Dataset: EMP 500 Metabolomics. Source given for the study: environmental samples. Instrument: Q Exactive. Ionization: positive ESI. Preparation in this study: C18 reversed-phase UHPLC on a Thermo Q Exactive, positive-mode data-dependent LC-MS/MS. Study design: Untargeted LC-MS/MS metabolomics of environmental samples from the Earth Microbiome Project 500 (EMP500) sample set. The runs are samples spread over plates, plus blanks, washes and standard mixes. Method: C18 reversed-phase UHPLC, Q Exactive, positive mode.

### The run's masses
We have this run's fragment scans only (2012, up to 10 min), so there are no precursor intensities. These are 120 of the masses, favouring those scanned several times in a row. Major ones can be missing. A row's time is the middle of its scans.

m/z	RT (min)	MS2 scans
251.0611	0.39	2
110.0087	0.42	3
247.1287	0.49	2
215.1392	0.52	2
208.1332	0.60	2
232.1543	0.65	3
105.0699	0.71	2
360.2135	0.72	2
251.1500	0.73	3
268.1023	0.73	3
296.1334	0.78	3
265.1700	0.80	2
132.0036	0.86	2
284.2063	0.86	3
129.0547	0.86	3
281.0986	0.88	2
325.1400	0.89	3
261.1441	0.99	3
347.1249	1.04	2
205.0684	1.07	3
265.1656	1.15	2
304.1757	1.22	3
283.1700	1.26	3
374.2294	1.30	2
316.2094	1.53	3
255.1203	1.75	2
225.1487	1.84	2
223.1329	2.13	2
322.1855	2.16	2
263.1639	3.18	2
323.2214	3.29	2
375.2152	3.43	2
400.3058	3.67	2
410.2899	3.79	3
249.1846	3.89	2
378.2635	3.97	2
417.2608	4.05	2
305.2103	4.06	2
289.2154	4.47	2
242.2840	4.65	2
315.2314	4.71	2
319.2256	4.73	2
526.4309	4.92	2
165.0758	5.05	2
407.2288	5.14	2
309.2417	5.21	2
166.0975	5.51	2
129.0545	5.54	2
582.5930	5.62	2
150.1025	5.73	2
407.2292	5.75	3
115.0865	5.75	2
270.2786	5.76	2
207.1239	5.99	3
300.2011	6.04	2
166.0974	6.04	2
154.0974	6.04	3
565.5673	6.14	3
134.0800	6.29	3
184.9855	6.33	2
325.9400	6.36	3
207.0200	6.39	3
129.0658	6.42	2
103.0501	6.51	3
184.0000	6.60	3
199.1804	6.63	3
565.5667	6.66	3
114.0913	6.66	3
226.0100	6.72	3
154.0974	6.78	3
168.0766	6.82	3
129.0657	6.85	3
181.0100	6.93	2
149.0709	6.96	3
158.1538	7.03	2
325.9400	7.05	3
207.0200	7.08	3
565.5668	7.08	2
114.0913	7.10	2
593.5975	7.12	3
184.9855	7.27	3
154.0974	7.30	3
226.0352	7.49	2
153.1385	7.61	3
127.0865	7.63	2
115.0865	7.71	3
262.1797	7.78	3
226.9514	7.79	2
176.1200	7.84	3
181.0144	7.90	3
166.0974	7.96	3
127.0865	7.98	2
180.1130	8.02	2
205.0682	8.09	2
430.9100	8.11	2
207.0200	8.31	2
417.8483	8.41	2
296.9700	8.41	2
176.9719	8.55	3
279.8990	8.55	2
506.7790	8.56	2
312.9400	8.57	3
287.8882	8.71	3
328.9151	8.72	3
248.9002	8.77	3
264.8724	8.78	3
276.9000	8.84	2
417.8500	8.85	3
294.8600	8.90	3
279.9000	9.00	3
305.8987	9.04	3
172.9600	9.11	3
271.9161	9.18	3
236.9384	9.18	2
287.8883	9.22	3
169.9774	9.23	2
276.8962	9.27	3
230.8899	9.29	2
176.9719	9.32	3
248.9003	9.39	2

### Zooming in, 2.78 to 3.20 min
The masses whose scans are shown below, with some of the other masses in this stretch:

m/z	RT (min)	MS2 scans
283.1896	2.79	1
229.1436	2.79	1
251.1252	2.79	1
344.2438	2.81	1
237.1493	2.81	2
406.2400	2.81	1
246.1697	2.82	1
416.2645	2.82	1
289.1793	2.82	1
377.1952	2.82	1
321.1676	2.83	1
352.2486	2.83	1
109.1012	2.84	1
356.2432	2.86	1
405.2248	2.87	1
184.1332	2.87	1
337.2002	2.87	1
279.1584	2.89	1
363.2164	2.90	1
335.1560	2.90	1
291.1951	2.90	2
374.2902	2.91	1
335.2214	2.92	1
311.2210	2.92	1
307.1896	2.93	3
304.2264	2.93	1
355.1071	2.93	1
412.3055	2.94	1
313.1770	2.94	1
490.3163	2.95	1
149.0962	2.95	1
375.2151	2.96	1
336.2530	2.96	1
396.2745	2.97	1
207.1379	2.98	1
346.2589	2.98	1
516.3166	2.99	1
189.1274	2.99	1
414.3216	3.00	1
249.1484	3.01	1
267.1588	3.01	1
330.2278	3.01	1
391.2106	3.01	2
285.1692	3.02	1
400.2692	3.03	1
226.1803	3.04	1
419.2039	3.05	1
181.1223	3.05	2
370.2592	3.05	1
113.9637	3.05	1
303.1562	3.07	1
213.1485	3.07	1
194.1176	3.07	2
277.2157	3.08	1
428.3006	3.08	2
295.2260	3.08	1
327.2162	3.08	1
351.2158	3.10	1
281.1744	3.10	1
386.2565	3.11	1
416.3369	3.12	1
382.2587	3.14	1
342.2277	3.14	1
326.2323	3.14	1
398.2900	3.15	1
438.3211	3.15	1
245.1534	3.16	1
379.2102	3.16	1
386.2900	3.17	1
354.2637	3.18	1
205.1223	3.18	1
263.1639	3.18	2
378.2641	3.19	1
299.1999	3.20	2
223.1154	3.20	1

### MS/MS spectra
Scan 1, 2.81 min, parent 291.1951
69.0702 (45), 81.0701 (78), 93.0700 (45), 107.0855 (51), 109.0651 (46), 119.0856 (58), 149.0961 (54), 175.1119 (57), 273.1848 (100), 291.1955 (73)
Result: The ion is C18H27O3+. (p = 1.00).
Peak formulas, by exact mass:
- 69.0702: C5H9+
- 81.0701: C6H9+
- 93.0700: C7H9+
- 107.0855: C8H11+
- 109.0651: C7H9O+
- 119.0856: C9H11+
- 149.0961: C10H13O+
- 175.1119: C12H15O+
- 273.1848: C18H25O2+ loss of H2O
- 291.1955: precursor

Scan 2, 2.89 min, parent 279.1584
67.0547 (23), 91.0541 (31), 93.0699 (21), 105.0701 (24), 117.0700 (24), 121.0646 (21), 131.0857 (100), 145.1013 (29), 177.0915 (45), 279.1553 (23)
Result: The ion is C16H23O4+. (p = 1.00).
Peak formulas, by exact mass:
- 67.0547: C5H7+
- 91.0541: C7H7+
- 93.0699: C7H9+
- 105.0701: C8H9+
- 117.0700: C9H9+
- 121.0646: C8H9O+
- 131.0857: C10H11+
- 145.1013: C11H13+
- 177.0915: C11H13O2+

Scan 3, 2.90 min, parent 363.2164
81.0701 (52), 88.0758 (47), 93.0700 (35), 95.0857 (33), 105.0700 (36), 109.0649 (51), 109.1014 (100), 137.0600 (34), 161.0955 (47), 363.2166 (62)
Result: The ion is C21H31O5+. (p = 1.00).
Peak formulas, by exact mass:
- 81.0701: C6H9+
- 93.0700: C7H9+
- 95.0857: C7H11+
- 105.0700: C8H9+
- 109.0649: C7H9O+
- 109.1014: C8H13+
- 137.0600: C8H9O2+
- 161.0955: C11H13O+
- 363.2166: precursor

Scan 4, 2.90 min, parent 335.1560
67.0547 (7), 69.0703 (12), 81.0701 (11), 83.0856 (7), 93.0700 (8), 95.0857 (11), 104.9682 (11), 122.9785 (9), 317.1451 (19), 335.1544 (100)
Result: Mass differences fit H2O to 317.1451. Formula candidates: C21H20FN2O+, score 0.69; C12H23N4O7+, score 0.31. If right, neutral C21H19FN2O, [M+H]+. If C21H20FN2O+: fragments: 317.1451 C21H18FN2+, 95.0857 C7H11+, 93.0700 C7H9+, 83.0856 C6H11+, 81.0701 C6H9+, 69.0703 C5H9+, 67.0547 C5H7+. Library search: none.

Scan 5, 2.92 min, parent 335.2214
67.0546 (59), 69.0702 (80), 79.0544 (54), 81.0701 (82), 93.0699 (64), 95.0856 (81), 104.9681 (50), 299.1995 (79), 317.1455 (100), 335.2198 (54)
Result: The ion is C20H31O4+. (p = 1.00).
Peak formulas, by exact mass:
- 67.0546: C5H7+
- 69.0702: C5H9+
- 79.0544: C6H7+
- 81.0701: C6H9+
- 93.0699: C7H9+
- 95.0856: C7H11+
- 299.1995: C20H27O2+ loss of 2 H2O
- 335.2198: precursor

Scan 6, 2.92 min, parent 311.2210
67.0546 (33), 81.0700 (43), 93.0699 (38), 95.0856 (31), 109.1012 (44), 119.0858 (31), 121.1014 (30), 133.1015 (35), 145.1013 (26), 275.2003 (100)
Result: The ion is C18H31O4+. (p = 1.00). Class: Fatty Acyls.
Peak formulas, by exact mass:
- 67.0546: C5H7+
- 81.0700: C6H9+
- 93.0699: C7H9+
- 95.0856: C7H11+
- 109.1012: C8H13+
- 119.0858: C9H11+
- 121.1014: C9H13+
- 133.1015: C10H13+
- 145.1013: C11H13+
- 275.2003: C18H27O2+ loss of 2 H2O

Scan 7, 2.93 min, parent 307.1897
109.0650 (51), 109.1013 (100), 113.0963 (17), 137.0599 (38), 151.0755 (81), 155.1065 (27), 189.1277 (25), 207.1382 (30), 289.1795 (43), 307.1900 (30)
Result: The ion is C18H27O4+. (p = 0.99).
Peak formulas, by exact mass:
- 109.0650: C7H9O+
- 109.1013: C8H13+
- 113.0963: C7H13O+
- 137.0599: C8H9O2+
- 151.0755: C9H11O2+
- 155.1065: C9H15O2+
- 189.1277: C13H17O+
- 207.1382: C13H19O2+
- 289.1795: C18H25O3+ loss of H2O
- 307.1900: precursor

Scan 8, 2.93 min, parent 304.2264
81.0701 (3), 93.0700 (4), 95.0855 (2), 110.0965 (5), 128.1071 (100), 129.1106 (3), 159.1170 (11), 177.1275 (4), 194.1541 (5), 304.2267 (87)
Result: The ion is C19H30NO2+. (p = 0.94).
Peak formulas, by exact mass:
- 110.0965: C7H12N+
- 128.1071: C7H14NO+
- 159.1170: C12H15+
- 194.1541: C12H20NO+
- 304.2267: precursor

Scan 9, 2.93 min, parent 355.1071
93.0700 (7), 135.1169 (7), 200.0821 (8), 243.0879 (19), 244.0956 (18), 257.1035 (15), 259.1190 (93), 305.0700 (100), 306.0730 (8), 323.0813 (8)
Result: Ion C14H19N4O5S+, likely [M+H]+ of C14H18N4O5S; structure open. (p = 0.94).
Peak formulas, by exact mass:
- 93.0700: C7H9+
- 135.1169: C10H15+
- 200.0821: C11H10N3O+
- 243.0879: C12H11N4O2+
- 244.0956: C12H12N4O2+•
- 257.1035: C13H13N4O2+
- 259.1190: C13H15N4O2+ loss of CH4O3S
- 305.0700: C13H13N4O3S+
- 323.0813: C13H15N4O4S+ loss of CH4O

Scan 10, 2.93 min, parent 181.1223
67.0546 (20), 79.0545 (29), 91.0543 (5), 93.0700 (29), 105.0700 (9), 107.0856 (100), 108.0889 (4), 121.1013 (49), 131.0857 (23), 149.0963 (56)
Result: The ion is C11H17O2+. (p = 1.00).
Peak formulas, by exact mass:
- 67.0546: C5H7+
- 79.0545: C6H7+
- 91.0543: C7H7+ loss of C4H10O2
- 93.0700: C7H9+ loss of C4H8O2
- 105.0700: C8H9+ loss of C3H8O2
- 107.0856: C8H11+ loss of C3H6O2
- 121.1013: C9H13+ loss of C2H4O2
- 131.0857: C10H11+
- 149.0963: C10H13O+ loss of CH4O

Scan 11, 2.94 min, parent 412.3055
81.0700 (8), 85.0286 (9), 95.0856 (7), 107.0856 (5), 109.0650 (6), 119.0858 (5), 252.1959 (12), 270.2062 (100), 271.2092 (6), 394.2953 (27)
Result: Ion C23H42NO5+, likely [M+H]+ of C23H41NO5; structure open. (p = 0.84).
Peak formulas, by exact mass:
- 81.0700: C6H9+
- 85.0286: C4H5O2+
- 95.0856: C7H11+
- 107.0856: C8H11+
- 109.0650: C7H9O+
- 119.0858: C9H11+
- 252.1959: C15H26NO2+
- 270.2062: C15H28NO3+
- 394.2953: C23H40NO4+ loss of H2O

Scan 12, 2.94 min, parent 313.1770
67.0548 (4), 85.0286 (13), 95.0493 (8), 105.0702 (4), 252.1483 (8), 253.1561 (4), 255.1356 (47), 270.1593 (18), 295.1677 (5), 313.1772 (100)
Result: Tentative composition C18H26NaO3+. (p = 0.51).
Peak formulas, by exact mass:
- 67.0548: C5H7+
- 85.0286: C4H5O2+
- 95.0493: C6H7O+
- 105.0702: C8H9+
- 252.1483: C16H21NaO+•
- 253.1561: C16H22NaO+ loss of C2H4O2
- 255.1356: C15H20NaO2+ loss of C3H6O
- 270.1593: C16H23NaO2+•
- 295.1677: C18H24NaO2+ loss of H2O
- 313.1772: precursor

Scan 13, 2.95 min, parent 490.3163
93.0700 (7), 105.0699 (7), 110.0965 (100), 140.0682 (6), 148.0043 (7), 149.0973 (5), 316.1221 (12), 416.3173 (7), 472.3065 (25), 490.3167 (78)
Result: The ion is C28H44NO6+. (p = 1.00).
Structure candidates for C28H43NO6 [M+H]+, most likely first:
- Borrelidin, CC1CC(C)CC(C)C(O)C(C#N)=CC=CCC(C2CCCC2C(=O)O)OC(=O)CC(O)C(C)C1 14%
- other 86%
Peak formulas, by exact mass:
- 93.0700: C7H9+
- 105.0699: C8H9+
- 110.0965: C7H12N+
- 416.3173: C26H42NO3+ loss of C2H2O3
- 472.3065: C28H42NO5+ loss of H2O
- 490.3167: precursor

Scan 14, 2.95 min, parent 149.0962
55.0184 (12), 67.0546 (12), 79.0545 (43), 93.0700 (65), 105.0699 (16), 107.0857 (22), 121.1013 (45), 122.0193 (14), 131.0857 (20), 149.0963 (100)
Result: The ion is C10H13O+. (p = 1.00).
Peak formulas, by exact mass:
- 55.0184: C3H3O+ loss of C7H10
- 67.0546: C5H7+ loss of C5H6O
- 79.0545: C6H7+ loss of C4H6O
- 93.0700: C7H9+ loss of C3H4O
- 105.0699: C8H9+ loss of C2H4O
- 107.0857: C8H11+ loss of C2H2O
- 121.1013: C9H13+ loss of CO
- 131.0857: C10H11+ loss of H2O
- 149.0963: precursor

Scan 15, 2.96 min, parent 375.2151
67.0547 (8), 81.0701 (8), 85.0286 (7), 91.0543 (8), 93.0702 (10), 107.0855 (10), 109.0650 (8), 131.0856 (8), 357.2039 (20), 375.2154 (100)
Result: Ion C22H31O5+, likely [M+H]+ of C22H30O5; structure open. (p = 0.75).
Peak formulas, by exact mass:
- 67.0547: C5H7+
- 81.0701: C6H9+
- 85.0286: C4H5O2+
- 91.0543: C7H7+
- 93.0702: C7H9+
- 107.0855: C8H11+
- 109.0650: C7H9O+
- 131.0856: C10H11+
- 375.2154: precursor

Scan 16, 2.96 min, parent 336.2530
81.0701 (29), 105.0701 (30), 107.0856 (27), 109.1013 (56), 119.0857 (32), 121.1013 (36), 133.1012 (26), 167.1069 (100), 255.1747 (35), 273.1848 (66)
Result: Ion C20H34NO3+, likely [M+NH4]+ of C20H30O3; structure open. (p = 0.88).
Peak formulas, by exact mass:
- 81.0701: C6H9+
- 105.0701: C8H9+
- 107.0856: C8H11+
- 109.1013: C8H13+
- 119.0857: C9H11+
- 121.1013: C9H13+
- 133.1012: C10H13+
- 167.1069: C10H15O2+
- 255.1747: C18H23O+
- 273.1848: C18H25O2+

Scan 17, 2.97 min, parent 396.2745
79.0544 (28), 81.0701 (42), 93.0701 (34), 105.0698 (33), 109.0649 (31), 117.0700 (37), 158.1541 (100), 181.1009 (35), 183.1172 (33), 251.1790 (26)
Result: The ion is C22H38NO5+. (p = 0.99).
Peak formulas, by exact mass:
- 79.0544: C6H7+
- 81.0701: C6H9+
- 93.0701: C7H9+
- 105.0698: C8H9+
- 109.0649: C7H9O+
- 117.0700: C9H9+
- 158.1541: C9H20NO+
- 181.1009: C14H13+
- 183.1172: C14H15+
- 251.1790: C19H23+

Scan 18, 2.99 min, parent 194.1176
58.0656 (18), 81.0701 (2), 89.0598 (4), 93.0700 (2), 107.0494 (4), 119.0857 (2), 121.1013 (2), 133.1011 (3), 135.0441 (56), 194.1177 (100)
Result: The ion is C11H16NO2+. (p = 1.00).
Peak formulas, by exact mass:
- 58.0656: C3H8N+
- 81.0701: C6H9+
- 93.0700: C7H9+
- 107.0494: C7H7O+ loss of C4H9NO
- 119.0857: C9H11+ loss of C2H5NO2
- 121.1013: C9H13+ loss of C2H3NO2
- 133.1011: C10H13+ loss of CH3NO2
- 135.0441: C8H7O2+ loss of C3H9N
- 194.1177: precursor

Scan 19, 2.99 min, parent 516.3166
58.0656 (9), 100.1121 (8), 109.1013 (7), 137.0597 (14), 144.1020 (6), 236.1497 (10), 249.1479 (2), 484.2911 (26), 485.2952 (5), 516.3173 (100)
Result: Mass differences fit CH4O to 484.2911. By mass alone: 109.1013 C8H13+, 100.1121 C6H14N+, 58.0656 C3H8N+. No confident formula. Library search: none.

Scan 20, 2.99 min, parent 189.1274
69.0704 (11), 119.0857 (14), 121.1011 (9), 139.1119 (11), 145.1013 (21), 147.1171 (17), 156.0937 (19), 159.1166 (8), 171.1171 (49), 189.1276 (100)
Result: The ion is C13H17O+. (p = 1.00).
Peak formulas, by exact mass:
- 69.0704: C5H9+
- 119.0857: C9H11+ loss of C4H6O
- 121.1011: C9H13+ loss of C4H4O
- 139.1119: C9H15O+ loss of C4H2
- 145.1013: C11H13+ loss of C2H4O
- 147.1171: C11H15+ loss of C2H2O
- 156.0937: C12H12+•
- 159.1166: C12H15+ loss of CH2O
- 171.1171: C13H15+ loss of H2O
- 189.1276: precursor

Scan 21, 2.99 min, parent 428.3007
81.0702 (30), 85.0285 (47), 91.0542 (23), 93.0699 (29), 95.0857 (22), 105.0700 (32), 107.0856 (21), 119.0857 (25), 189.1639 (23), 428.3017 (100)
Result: acylcarnitine; CAR 16:2;O2; C23H41NO6; [M+H]+.
Peak formulas, by exact mass:
- 81.0702: C6H9+
- 85.0285: C4H5O2+
- 91.0542: C7H7+
- 93.0699: C7H9+
- 95.0857: C7H11+
- 105.0700: C8H9+
- 107.0856: C8H11+
- 119.0857: C9H11+
- 189.1639: C14H21+
- 428.3017: precursor

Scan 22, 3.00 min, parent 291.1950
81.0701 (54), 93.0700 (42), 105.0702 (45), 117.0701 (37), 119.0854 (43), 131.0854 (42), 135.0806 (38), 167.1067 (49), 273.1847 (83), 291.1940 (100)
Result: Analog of FA 18:4;O; mass difference -2.0157, -H2. Formula C18H26O3, [M+H]+. Reads as two fewer hydrogens (one more ring or double bond). Treat the relationship as a lead only.
Peak formulas, by exact mass:
- 81.0701: C6H9+
- 93.0700: C7H9+
- 105.0702: C8H9+
- 117.0701: C9H9+
- 119.0854: C9H11+
- 131.0854: C10H11+
- 135.0806: C9H11O+
- 167.1067: C10H15O2+
- 273.1847: C18H25O2+ loss of H2O
- 291.1940: precursor

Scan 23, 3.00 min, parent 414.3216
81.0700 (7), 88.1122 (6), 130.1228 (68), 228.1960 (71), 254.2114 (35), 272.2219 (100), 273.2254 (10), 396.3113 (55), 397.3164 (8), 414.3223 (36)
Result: Tentative composition C23H44NO5+. This scan alone may not settle the call. (p = 0.79).
Peak formulas, by exact mass:
- 81.0700: C6H9+
- 88.1122: C5H14N+
- 130.1228: C7H16NO+
- 228.1960: C13H26NO2+
- 254.2114: C15H28NO2+
- 272.2219: C15H30NO3+
- 396.3113: C23H42NO4+ loss of H2O
- 414.3223: precursor

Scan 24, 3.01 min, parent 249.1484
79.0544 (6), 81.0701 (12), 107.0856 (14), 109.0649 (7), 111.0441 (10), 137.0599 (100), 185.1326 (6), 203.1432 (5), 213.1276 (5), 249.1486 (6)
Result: The ion is C15H21O3+. (p = 1.00).
Peak formulas, by exact mass:
- 79.0544: C6H7+
- 81.0701: C6H9+
- 107.0856: C8H11+
- 109.0649: C7H9O+
- 111.0441: C6H7O2+
- 137.0599: C8H9O2+
- 185.1326: C14H17+ loss of CH2O2 + H2O
- 203.1432: C14H19O+ loss of CH2O2
- 213.1276: C15H17O+ loss of 2 H2O
- 249.1486: precursor

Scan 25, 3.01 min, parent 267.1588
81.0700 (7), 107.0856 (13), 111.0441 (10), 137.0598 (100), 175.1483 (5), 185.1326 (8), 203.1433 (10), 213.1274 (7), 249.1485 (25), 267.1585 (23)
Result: The ion is C15H23O4+. (p = 1.00).
Peak formulas, by exact mass:
- 81.0700: C6H9+
- 107.0856: C8H11+
- 111.0441: C6H7O2+
- 137.0598: C8H9O2+
- 175.1483: C13H19+ loss of C2H4O4
- 185.1326: C14H17+
- 203.1433: C14H19O+ loss of CH2O2 + H2O
- 213.1274: C15H17O+ loss of 3 H2O
- 249.1485: C15H21O3+ loss of H2O
- 267.1585: precursor

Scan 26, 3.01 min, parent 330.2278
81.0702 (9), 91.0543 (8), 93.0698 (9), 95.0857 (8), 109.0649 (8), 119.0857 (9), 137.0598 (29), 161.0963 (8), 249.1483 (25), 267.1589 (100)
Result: Ion C17H32NO5+, likely [M+NH4]+ of C17H28O5; structure open. (p = 0.93).
Peak formulas, by exact mass:
- 81.0702: C6H9+
- 91.0543: C7H7+
- 93.0698: C7H9+
- 95.0857: C7H11+
- 109.0649: C7H9O+
- 119.0857: C9H11+
- 137.0598: C8H9O2+
- 161.0963: C11H13O+
- 249.1483: C15H21O3+
- 267.1589: C15H23O4+

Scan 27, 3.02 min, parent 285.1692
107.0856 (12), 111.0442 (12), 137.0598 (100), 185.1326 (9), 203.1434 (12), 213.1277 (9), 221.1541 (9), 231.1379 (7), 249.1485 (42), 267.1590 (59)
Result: The ion is C15H25O5+. (p = 1.00).
Peak formulas, by exact mass:
- 107.0856: C8H11+
- 111.0442: C6H7O2+
- 137.0598: C8H9O2+
- 185.1326: C14H17+
- 203.1434: C14H19O+
- 213.1277: C15H17O+
- 221.1541: C14H21O2+ loss of CH2O2 + H2O
- 231.1379: C15H19O2+ loss of 3 H2O
- 249.1485: C15H21O3+ loss of 2 H2O
- 267.1590: C15H23O4+ loss of H2O

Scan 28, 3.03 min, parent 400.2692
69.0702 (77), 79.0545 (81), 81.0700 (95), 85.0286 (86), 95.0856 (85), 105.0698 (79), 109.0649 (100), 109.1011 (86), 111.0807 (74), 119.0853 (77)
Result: Tentative composition C21H38NO6+. (p = 0.89).
Peak formulas, by exact mass:
- 69.0702: C5H9+
- 79.0545: C6H7+
- 81.0700: C6H9+
- 85.0286: C4H5O2+
- 95.0856: C7H11+
- 105.0698: C8H9+
- 109.0649: C7H9O+
- 109.1011: C8H13+
- 111.0807: C7H11O+
- 119.0853: C9H11+

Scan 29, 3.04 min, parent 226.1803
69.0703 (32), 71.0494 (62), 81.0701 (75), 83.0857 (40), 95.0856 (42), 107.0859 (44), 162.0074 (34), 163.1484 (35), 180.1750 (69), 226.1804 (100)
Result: The ion is C13H24NO2+. (p = 1.00).
Peak formulas, by exact mass:
- 69.0703: C5H9+
- 71.0494: C4H7O+
- 81.0701: C6H9+
- 83.0857: C6H11+
- 95.0856: C7H11+
- 107.0859: C8H11+
- 163.1484: C12H19+ loss of CH5NO2
- 180.1750: C12H22N+ loss of CH2O2
- 226.1804: precursor

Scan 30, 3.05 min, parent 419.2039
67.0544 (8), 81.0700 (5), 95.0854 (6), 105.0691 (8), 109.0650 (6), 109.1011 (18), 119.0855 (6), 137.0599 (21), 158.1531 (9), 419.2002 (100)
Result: By mass alone: 119.0855 C9H11+, 109.1011 C8H13+, 109.0650 C7H9O+, 105.0691 C8H9+, 95.0854 C7H11+, 81.0700 C6H9+, 67.0544 C5H7+. No confident formula. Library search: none.

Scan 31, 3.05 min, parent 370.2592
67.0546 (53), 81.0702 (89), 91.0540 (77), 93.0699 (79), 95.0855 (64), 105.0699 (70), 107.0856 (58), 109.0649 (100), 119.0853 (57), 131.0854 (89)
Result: Level 3: related to the [M+NH4]+ ion of 7-hydroxy-1,4a-dimethyl-9-oxo-7-propan-2-yl-2,3,4,4b,5,6,10,10a-octahydrophenanthrene-1-carboxylic acid, CC(C)C1(O)C=C2C(=O)CC3C(C)(C(=O)O)CCCC3(C)C2CC1, with +H2O (+18.0106 Da). Ion formula C20H36NO5+. The link is tentative.
Peak formulas, by exact mass:
- 67.0546: C5H7+
- 81.0702: C6H9+
- 91.0540: C7H7+
- 93.0699: C7H9+
- 95.0855: C7H11+
- 105.0699: C8H9+
- 107.0856: C8H11+
- 109.0649: C7H9O+
- 119.0853: C9H11+
- 131.0854: C10H11+

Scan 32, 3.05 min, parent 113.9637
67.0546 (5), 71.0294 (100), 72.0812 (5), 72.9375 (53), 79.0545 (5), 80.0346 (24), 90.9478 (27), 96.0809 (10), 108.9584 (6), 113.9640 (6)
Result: Likely iron adduct ion: FeC2H4NO+. This scan alone may not settle the call. (p = 0.95)

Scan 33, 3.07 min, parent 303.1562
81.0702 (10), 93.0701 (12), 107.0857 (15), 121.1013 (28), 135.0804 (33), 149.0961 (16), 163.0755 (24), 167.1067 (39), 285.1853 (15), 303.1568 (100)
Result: Tentative composition C16H24NaO4+. (p = 0.83).
Peak formulas, by exact mass:
- 81.0702: C6H9+
- 93.0701: C7H9+
- 107.0857: C8H11+
- 121.1013: C9H13+
- 135.0804: C9H11O+
- 149.0961: C10H13O+
- 163.0755: C10H11O2+
- 167.1067: C10H15O2+
- 303.1568: precursor

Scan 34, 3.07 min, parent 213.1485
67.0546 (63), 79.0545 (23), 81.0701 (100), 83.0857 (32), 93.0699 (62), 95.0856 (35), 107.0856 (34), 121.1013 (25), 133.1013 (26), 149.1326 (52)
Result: The ion is C12H21O3+. (p = 1.00).
Peak formulas, by exact mass:
- 67.0546: C5H7+
- 79.0545: C6H7+
- 81.0701: C6H9+
- 83.0857: C6H11+
- 93.0699: C7H9+
- 95.0856: C7H11+
- 107.0856: C8H11+
- 121.1013: C9H13+ loss of C3H8O3
- 133.1013: C10H13+
- 149.1326: C11H17+ loss of CH2O2 + H2O

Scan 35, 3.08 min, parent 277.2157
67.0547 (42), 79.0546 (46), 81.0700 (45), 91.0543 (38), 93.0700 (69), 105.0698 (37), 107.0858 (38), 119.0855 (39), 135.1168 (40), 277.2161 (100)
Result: The ion is C18H29O2+. (p = 1.00).
Peak formulas, by exact mass:
- 67.0547: C5H7+
- 79.0546: C6H7+
- 81.0700: C6H9+
- 91.0543: C7H7+
- 93.0700: C7H9+
- 105.0698: C8H9+
- 107.0858: C8H11+
- 119.0855: C9H11+
- 135.1168: C10H15+
- 277.2161: precursor

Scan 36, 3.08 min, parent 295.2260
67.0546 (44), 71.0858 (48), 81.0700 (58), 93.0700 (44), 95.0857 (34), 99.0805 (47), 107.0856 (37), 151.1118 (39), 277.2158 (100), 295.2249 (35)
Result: The ion is C18H31O3+. (p = 1.00). Class: Fatty Acyls.
Peak formulas, by exact mass:
- 67.0546: C5H7+
- 71.0858: C5H11+
- 81.0700: C6H9+
- 93.0700: C7H9+
- 95.0857: C7H11+
- 99.0805: C6H11O+
- 107.0856: C8H11+
- 151.1118: C10H15O+
- 277.2158: C18H29O2+ loss of H2O
- 295.2249: precursor

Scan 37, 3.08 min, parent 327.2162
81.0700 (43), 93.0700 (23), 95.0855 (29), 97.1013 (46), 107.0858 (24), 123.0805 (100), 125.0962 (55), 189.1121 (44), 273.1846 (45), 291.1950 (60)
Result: Ion C18H31O5+, likely [M+H]+ of C18H30O5; structure open. (p = 0.75).
Peak formulas, by exact mass:
- 81.0700: C6H9+
- 93.0700: C7H9+
- 95.0855: C7H11+
- 97.1013: C7H13+
- 107.0858: C8H11+
- 123.0805: C8H11O+
- 125.0962: C8H13O+
- 189.1121: C9H17O4+
- 273.1846: C18H25O2+ loss of 3 H2O
- 291.1950: C18H27O3+ loss of 2 H2O

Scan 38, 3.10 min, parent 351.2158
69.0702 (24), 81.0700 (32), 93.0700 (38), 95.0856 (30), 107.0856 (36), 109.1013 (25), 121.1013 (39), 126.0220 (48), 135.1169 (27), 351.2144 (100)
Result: The ion is C20H31O5+. (p = 1.00).
Peak formulas, by exact mass:
- 69.0702: C5H9+
- 81.0700: C6H9+
- 93.0700: C7H9+
- 95.0856: C7H11+
- 107.0856: C8H11+
- 109.1013: C8H13+
- 121.1013: C9H13+
- 135.1169: C10H15+
- 351.2144: precursor

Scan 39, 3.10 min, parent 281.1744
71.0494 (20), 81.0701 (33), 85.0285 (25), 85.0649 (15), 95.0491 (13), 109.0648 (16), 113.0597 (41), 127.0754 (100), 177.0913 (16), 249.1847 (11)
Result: The ion is C16H25O4+. (p = 1.00).
Peak formulas, by exact mass:
- 71.0494: C4H7O+
- 81.0701: C6H9+
- 85.0285: C4H5O2+
- 85.0649: C5H9O+
- 95.0491: C6H7O+
- 109.0648: C7H9O+
- 113.0597: C6H9O2+
- 127.0754: C7H11O2+
- 177.0913: C11H13O2+

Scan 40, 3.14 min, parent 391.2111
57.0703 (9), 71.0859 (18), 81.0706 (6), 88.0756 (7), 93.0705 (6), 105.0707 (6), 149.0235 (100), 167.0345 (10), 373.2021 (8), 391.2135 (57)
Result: Tentative composition C22H31O6+. (p = 0.69).
Peak formulas, by exact mass:
- 57.0703: C4H9+
- 71.0859: C5H11+
- 81.0706: C6H9+
- 93.0705: C7H9+
- 105.0707: C8H9+
- 149.0235: C8H5O3+
- 167.0345: C8H7O4+
- 373.2021: C22H29O5+ loss of H2O
- 391.2135: precursor

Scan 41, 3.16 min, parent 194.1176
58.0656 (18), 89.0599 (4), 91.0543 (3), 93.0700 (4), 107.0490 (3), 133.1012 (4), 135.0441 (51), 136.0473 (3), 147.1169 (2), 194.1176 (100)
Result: The ion is C11H16NO2+. (p = 1.00).
Peak formulas, by exact mass:
- 58.0656: C3H8N+
- 91.0543: C7H7+
- 93.0700: C7H9+
- 107.0490: C7H7O+ loss of C4H9NO
- 133.1012: C10H13+ loss of CH3NO2
- 135.0441: C8H7O2+ loss of C3H9N
- 194.1176: precursor

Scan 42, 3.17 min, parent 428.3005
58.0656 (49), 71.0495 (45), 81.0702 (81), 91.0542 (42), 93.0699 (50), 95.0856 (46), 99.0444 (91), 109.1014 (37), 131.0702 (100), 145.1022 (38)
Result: The ion is C23H42NO6+. (p = 1.00).
Peak formulas, by exact mass:
- 71.0495: C4H7O+
- 81.0702: C6H9+
- 91.0542: C7H7+
- 93.0699: C7H9+
- 95.0856: C7H11+
- 99.0444: C5H7O2+
- 109.1014: C8H13+
- 131.0702: C6H11O3+
- 145.1022: C11H13+

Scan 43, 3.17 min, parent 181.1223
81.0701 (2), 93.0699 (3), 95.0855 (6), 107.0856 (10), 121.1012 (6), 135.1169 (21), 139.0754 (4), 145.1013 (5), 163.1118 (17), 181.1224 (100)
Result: [M+H]+, C11H16O2, CC1(C)CCCC2(C)OC(=O)C=C12, Dihydroactinidiolide [level 2]. (Organoheterocyclic compounds / Benzofurans).
Peak formulas, by exact mass:
- 81.0701: C6H9+
- 93.0699: C7H9+ loss of C4H8O2
- 95.0855: C7H11+ loss of C4H6O2
- 107.0856: C8H11+ loss of C3H6O2
- 121.1012: C9H13+ loss of C2H4O2
- 135.1169: C10H15+ loss of CH2O2
- 139.0754: C8H11O2+ loss of C3H6
- 145.1013: C11H13+ loss of 2 H2O
- 163.1118: C11H15O+ loss of H2O
- 181.1224: precursor

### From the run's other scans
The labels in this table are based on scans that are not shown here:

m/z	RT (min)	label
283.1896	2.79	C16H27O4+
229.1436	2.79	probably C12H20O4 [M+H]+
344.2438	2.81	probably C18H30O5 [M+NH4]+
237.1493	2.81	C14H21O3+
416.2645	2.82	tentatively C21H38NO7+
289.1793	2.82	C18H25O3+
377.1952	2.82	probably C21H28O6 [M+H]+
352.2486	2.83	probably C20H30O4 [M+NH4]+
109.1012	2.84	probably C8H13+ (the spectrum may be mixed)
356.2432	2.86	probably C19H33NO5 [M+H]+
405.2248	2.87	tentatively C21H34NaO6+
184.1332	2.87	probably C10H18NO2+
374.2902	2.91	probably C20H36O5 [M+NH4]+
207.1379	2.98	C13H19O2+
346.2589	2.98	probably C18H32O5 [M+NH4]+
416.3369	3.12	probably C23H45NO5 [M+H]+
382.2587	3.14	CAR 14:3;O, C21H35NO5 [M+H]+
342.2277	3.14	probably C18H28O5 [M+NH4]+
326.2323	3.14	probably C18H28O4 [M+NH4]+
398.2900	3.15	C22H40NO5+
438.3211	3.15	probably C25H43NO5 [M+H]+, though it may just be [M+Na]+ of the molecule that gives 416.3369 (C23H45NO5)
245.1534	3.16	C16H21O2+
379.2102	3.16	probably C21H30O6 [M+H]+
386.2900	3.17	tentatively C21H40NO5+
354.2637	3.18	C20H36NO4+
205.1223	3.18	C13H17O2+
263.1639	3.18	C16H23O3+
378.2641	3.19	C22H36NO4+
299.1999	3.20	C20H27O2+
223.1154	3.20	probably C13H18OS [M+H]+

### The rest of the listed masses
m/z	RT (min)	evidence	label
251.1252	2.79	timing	probably [M+Na]+ of the molecule that gives 229.1436 (C12H20O4)
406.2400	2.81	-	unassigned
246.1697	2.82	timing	probably [M+NH4]+ of the molecule that gives 229.1436 (C12H20O4)
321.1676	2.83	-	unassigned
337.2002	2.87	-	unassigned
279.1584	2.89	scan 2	C16H23O4+
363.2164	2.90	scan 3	C21H31O5+
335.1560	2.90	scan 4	unassigned
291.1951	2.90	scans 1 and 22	probably C18H26O3 [M+H]+
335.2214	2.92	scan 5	C20H31O4+
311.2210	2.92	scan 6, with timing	probably [M+H-H2O]+ of the molecule that gives 346.2589 (C18H32O5)
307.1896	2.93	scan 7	C18H27O4+
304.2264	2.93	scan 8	C19H30NO2+
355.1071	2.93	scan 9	probably C14H18N4O5S [M+H]+
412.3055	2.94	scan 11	probably C23H41NO5 [M+H]+
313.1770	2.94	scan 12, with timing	probably [M+Na]+ of the molecule that gives 291.1951 (C18H26O3)
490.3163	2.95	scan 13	C28H44NO6+
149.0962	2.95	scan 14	C10H13O+
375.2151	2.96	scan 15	probably C22H30O5 [M+H]+
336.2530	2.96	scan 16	probably C20H30O3 [M+NH4]+
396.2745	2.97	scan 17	C22H38NO5+
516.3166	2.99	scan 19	unassigned
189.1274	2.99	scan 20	C13H17O+
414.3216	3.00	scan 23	tentatively C23H44NO5+
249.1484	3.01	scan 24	C15H21O3+
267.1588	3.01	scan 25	C15H23O4+
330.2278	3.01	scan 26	probably C17H28O5 [M+NH4]+
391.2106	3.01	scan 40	tentatively C22H31O6+
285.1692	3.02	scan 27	C15H25O5+
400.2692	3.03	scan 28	tentatively C21H38NO6+
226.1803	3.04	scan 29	C13H24NO2+
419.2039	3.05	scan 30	unassigned
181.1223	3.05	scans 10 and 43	putatively Dihydroactinidiolide, C11H16O2 [M+H]+
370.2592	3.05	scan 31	C20H36NO5+
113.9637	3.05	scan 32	probably an iron adduct ion
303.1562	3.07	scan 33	tentatively C16H24NaO4+
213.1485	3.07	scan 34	C12H21O3+
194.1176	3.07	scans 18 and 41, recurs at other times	C11H16NO2+ (perhaps background, or a peak's tail)
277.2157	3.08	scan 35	C18H29O2+
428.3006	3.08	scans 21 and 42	CAR 16:2;O2, C23H41NO6 [M+H]+
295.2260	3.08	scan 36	C18H31O3+
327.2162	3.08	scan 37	probably C18H30O5 [M+H]+
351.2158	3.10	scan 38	C20H31O5+
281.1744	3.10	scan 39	C16H25O4+
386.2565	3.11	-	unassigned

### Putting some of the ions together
- At 2.79 min, 3 masses probably come from one molecule, C12H20O4: 229.1436 [M+H]+, 251.1252 [M+Na]+ and 246.1697 [M+NH4]+.
- At 2.90 min, 2 masses probably come from one molecule, C18H26O3: 291.1951 [M+H]+ and 313.1770 [M+Na]+.
- At 2.98 min, 2 masses probably come from one molecule, C18H32O5: 346.2589 [M+NH4]+ and 311.2210 [M+H-H2O]+.